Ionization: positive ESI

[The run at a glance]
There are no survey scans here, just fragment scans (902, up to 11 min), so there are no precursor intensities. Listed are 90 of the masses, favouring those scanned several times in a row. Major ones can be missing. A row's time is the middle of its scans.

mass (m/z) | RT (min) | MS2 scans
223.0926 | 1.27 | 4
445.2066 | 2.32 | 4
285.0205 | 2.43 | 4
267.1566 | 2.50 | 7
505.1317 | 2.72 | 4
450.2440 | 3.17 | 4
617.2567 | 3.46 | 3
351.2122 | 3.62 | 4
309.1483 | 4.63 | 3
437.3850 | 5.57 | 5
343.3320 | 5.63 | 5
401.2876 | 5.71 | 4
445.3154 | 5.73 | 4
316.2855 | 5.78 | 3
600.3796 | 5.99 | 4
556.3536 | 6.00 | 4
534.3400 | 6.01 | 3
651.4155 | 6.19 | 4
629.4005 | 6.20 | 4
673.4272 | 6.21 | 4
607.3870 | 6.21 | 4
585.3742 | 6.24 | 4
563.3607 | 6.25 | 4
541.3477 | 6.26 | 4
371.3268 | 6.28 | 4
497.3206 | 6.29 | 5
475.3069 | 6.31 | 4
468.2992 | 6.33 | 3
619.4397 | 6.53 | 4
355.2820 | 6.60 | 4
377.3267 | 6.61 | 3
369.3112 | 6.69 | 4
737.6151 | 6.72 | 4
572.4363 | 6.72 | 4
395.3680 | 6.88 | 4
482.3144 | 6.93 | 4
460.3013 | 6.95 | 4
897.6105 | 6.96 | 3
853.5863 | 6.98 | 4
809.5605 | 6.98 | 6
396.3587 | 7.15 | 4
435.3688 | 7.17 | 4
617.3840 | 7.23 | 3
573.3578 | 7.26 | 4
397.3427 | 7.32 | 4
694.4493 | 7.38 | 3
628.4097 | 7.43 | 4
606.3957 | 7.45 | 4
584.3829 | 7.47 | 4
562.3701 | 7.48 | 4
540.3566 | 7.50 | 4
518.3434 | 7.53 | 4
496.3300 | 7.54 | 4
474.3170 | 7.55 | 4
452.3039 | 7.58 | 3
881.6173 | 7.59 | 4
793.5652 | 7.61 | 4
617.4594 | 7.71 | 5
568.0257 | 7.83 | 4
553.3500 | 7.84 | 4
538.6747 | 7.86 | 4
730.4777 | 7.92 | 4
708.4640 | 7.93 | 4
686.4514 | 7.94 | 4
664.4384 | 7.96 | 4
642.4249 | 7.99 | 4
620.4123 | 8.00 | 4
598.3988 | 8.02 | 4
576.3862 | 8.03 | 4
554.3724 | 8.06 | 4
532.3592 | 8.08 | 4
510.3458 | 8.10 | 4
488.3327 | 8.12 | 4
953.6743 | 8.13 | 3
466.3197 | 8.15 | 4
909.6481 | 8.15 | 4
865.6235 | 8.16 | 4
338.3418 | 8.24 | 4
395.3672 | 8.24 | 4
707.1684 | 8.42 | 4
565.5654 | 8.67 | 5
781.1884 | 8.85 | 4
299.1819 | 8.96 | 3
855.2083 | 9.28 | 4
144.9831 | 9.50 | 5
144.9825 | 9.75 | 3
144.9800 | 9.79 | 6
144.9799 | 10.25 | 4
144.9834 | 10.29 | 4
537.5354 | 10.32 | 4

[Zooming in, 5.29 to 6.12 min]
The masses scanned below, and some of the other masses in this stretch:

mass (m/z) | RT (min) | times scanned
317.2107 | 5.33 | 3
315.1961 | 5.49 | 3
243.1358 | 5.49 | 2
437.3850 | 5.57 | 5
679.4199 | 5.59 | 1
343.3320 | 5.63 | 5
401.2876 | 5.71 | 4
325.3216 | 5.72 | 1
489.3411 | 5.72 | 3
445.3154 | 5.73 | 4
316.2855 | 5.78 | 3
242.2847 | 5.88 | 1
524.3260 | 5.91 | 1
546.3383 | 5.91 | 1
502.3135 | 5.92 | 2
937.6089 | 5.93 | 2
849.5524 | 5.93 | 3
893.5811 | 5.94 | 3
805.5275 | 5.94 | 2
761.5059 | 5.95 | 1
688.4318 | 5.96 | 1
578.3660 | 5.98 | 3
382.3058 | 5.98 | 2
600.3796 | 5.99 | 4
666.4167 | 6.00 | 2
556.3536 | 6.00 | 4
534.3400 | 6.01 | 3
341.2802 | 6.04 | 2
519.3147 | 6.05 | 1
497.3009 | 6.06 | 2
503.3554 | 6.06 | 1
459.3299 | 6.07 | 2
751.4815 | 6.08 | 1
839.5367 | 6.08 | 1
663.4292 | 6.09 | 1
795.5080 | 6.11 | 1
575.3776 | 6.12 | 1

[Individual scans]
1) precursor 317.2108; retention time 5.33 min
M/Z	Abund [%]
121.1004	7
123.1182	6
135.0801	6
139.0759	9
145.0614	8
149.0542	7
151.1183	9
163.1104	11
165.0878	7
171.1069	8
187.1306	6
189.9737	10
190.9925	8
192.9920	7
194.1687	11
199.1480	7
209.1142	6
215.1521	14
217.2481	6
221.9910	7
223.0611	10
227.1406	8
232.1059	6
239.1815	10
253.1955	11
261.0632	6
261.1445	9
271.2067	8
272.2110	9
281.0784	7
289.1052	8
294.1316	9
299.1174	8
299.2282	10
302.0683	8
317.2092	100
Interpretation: Ion formula probably C20H29O3+.

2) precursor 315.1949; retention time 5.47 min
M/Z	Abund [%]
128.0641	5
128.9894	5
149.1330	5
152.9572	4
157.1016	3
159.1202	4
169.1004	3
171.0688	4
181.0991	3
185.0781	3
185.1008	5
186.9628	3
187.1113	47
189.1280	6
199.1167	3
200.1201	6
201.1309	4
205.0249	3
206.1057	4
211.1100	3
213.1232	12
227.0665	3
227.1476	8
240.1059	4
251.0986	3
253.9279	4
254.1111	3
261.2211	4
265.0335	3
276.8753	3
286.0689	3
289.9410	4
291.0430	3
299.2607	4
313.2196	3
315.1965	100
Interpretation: [M+H]+ of C20H26O3; a weak lead is CC(C)c1ccc2c(c1)C(=O)CC1C(C)(C(=O)O)CCCC21C or something close to it. (p = 0.65). Class: Prenol lipids.
Chance of each structure for C20H26O3 [M+H]+:
CC(C)c1ccc2c(c1)C(=O)CC1C(C)(C(=O)O)CCCC21C: 0.43
CC(C)c1ccc2c(c1)C(=O)C(O)C1C(C)(C=O)CCCC21C: 0.09
CCc1c(C)ccc2c1C(=O)CC1C(C)(C(=O)O)CCCC21C: 0.05
none of these: 0.43
Assigned peaks:
149.1330 C11H17+
157.1016 C12H13+
169.1004 C13H13+
187.1113 C13H15O+
189.1280 C13H17O+
200.1201 C14H16O+•
315.1965 C20H27O3+ (precursor)

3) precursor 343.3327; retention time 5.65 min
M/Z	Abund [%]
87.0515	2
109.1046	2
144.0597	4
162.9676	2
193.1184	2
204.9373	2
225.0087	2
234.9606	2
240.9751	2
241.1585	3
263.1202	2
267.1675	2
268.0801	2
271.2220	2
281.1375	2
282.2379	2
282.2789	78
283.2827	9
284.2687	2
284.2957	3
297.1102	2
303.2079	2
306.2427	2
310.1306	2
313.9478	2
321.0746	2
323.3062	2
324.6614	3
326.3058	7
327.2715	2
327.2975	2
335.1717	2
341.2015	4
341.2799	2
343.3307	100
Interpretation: Ion formula C20H43N2O2+; adduct and structure open. This scan alone may not settle the call. (p = 0.93).
Assigned peaks:
282.2789 C18H36NO+
326.3058 C20H40NO2+
343.3307 C20H43N2O2+ (precursor)

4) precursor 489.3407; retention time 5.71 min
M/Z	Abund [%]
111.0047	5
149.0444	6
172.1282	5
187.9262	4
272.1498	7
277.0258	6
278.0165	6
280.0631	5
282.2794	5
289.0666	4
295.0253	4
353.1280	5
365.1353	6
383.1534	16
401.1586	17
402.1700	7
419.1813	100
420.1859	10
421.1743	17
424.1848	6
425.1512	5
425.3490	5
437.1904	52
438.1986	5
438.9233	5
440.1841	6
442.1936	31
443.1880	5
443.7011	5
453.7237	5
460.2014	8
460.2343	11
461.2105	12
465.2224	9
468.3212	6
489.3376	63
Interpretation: Ion formula probably C24H50NaO8+. Another ion of the same compound would help confirm this. Much of the strong signal is not assigned to this ion.

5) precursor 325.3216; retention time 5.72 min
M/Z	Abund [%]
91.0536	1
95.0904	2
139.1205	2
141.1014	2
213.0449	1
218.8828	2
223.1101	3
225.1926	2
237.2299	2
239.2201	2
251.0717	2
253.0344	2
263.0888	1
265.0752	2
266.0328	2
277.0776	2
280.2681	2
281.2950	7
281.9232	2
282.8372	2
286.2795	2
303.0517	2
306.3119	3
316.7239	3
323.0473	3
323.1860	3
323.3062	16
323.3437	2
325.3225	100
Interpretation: Ion formula probably C20H41N2O+.

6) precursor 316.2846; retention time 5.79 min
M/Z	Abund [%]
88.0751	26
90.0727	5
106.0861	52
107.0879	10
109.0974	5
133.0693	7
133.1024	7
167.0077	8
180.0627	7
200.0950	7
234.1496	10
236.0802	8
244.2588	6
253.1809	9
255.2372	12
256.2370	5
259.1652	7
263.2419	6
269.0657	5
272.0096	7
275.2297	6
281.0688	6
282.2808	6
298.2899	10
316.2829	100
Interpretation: Ion C18H38NO3+, likely [M+H]+ of C18H37NO3; structure open.

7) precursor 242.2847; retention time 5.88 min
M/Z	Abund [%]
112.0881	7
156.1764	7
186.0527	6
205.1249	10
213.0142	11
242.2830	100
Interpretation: Ion formula probably C16H36N+.

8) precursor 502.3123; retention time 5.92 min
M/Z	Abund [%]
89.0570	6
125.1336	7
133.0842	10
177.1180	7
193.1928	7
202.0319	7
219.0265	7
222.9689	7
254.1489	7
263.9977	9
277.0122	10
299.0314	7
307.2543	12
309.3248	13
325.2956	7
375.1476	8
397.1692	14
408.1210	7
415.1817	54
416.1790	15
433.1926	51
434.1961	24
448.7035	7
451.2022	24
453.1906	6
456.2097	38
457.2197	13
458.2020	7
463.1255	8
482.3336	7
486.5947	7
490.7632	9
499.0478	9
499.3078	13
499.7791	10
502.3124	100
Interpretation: Ion formula probably C27H45NNaO6+. This scan alone may not settle the call. Much of the strong signal is not assigned to this ion.

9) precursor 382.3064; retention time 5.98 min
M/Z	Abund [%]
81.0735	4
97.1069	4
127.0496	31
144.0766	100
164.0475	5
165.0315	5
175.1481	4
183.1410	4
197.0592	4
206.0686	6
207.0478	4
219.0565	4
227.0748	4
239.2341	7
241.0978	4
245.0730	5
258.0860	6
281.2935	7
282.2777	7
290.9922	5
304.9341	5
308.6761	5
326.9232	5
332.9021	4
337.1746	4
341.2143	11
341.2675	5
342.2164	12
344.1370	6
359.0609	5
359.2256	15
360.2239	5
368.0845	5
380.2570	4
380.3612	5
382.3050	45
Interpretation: Ion formula probably C21H40N3O3+. (p = 0.84).
Assigned peaks:
127.0496 C5H7N2O2+
144.0766 C5H10N3O2+
175.1481 C13H19+
281.2935 C18H37N2+
282.2777 C18H36NO+
382.3050 C21H40N3O3+ (precursor)

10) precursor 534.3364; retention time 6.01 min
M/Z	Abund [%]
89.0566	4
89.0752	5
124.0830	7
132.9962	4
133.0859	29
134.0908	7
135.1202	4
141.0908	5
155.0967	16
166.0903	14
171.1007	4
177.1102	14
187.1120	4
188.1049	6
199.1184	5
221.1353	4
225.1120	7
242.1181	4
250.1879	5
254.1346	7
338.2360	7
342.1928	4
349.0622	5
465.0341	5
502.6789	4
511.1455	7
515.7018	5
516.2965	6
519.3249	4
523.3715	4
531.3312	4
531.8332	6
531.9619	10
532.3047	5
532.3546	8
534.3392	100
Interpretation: Fragments with one fitting formula: 141.0908 C8H13O2+, 133.0859 C6H13O3+.

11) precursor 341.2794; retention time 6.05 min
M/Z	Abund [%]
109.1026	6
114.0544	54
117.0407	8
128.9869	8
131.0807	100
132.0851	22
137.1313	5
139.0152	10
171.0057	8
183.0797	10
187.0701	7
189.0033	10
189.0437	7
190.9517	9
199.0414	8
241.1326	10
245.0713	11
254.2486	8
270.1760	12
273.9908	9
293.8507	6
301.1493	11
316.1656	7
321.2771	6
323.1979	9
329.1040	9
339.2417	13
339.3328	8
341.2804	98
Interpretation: Ion C19H37N2O3+, likely [M+H]+ of C19H36N2O3; structure open. (p = 0.84).
Assigned peaks:
114.0544 C5H8NO2+
131.0807 C5H11N2O2+
137.1313 C10H17+
341.2804 C19H37N2O3+ (precursor)

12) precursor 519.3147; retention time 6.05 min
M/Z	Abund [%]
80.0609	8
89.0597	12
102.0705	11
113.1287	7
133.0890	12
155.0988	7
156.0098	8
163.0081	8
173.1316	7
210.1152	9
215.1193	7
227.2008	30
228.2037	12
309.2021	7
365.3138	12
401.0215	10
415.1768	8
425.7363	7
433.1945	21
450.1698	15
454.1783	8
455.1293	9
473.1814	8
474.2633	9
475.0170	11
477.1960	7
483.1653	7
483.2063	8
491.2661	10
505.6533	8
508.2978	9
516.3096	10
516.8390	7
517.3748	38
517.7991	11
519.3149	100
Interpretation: Fragments with one fitting formula: 173.1316 C13H17+, 89.0597 C4H9O2+.

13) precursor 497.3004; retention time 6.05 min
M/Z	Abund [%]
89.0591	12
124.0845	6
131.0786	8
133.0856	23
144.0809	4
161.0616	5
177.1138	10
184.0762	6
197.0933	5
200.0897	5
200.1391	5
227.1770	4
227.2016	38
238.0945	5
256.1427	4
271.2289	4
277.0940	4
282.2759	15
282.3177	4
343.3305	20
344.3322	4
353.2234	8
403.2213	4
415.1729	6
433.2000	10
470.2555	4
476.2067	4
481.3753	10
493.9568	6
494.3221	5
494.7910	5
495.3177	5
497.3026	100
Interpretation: Fragments with one fitting formula: 144.0809 C10H10N+, 133.0856 C6H13O3+, 89.0591 C4H9O2+.

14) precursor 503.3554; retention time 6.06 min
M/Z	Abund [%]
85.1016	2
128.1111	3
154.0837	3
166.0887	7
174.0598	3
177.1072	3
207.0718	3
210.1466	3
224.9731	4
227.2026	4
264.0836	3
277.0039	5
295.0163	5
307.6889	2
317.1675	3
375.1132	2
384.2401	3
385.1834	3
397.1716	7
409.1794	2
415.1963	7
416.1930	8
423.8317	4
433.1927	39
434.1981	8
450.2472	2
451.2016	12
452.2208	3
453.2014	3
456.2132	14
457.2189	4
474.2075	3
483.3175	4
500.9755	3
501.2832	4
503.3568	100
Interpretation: Ion formula C25H52NaO8+; adduct and structure open. Another ion of the same compound would help confirm this.

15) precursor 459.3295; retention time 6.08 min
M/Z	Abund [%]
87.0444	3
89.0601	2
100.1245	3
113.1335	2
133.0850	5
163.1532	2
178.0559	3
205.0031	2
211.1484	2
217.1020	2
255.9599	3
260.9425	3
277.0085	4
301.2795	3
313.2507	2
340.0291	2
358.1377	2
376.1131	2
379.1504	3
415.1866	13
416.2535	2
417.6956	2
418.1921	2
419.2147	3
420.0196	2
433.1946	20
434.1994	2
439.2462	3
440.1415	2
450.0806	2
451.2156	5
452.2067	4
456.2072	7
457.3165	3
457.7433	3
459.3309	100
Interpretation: Ion formula C23H48NaO7+; adduct and structure open. Another ion of the same compound would help confirm this.

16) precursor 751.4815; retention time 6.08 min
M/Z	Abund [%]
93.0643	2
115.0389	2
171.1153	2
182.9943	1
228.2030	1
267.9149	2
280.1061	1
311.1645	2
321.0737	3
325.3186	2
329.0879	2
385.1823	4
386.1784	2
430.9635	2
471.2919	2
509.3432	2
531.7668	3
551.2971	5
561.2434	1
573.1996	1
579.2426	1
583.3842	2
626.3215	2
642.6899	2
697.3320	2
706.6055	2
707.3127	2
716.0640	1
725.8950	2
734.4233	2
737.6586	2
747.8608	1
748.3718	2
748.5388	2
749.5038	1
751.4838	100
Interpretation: Ion formula probably C36H72NaO14+. This scan alone may not settle the call.

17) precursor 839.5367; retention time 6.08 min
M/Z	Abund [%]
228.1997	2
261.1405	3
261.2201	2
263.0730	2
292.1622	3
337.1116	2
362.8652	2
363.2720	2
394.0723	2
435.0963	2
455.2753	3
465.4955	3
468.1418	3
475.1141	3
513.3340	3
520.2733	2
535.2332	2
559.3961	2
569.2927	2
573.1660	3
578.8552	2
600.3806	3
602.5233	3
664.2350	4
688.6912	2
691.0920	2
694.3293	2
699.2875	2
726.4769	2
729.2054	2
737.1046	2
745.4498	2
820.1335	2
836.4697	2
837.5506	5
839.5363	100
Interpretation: Ion formula probably C40H80NaO16+. Another ion of the same compound would help confirm this.

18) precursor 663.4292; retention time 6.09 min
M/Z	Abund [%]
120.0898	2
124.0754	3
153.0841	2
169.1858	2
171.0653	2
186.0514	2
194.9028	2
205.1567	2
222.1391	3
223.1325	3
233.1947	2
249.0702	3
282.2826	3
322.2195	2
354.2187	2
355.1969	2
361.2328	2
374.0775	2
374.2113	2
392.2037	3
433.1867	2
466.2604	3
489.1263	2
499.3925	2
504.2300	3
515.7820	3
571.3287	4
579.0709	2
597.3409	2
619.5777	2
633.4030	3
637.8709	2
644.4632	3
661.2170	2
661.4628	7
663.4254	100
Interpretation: Ion formula probably C32H64NaO12+. Another ion of the same compound would help confirm this.

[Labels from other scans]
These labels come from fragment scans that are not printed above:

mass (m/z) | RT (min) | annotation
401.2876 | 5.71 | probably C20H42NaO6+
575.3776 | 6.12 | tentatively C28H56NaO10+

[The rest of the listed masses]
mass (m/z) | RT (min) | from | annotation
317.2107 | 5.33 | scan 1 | tentatively C20H29O3+
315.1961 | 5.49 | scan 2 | tentatively CC(C)c1ccc2c(c1)C(=O)CC1C(C)(C(=O)O)CCCC21C or an isomer, C20H26O3 [M+H]+
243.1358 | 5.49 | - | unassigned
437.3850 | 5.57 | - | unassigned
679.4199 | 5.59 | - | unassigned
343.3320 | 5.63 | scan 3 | probably C20H43N2O2+
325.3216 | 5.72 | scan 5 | tentatively C20H41N2O+
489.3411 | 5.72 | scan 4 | tentatively C24H50NaO8+ (the spectrum may be mixed)
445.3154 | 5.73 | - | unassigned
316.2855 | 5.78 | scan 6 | probably C18H37NO3 [M+H]+
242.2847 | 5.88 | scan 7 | tentatively C16H36N+
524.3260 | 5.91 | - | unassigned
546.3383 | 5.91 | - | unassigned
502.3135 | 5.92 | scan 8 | tentatively C27H45NNaO6+ (the spectrum may be mixed)
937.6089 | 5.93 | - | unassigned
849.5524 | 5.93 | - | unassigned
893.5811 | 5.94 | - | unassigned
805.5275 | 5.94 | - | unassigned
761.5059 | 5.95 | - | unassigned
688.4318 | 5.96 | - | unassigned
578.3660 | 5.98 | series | likely an ethoxylated polymer, in a series with steps of C2H4O
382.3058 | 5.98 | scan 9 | tentatively C21H40N3O3+
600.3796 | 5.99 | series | likely an ethoxylated polymer, in a series with steps of C2H4O
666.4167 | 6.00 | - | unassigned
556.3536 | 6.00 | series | likely an ethoxylated polymer, in a series with steps of C2H4O
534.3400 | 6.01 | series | likely an ethoxylated polymer, in a series with steps of C2H4O
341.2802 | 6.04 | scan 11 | probably C19H36N2O3 [M+H]+
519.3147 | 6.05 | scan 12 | unassigned
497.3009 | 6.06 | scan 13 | unassigned
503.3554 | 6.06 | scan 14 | probably C25H52NaO8+
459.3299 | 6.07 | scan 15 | probably C23H48NaO7+
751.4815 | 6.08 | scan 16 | tentatively C36H72NaO14+
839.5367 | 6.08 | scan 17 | tentatively C40H80NaO16+
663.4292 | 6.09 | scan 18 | tentatively C32H64NaO12+
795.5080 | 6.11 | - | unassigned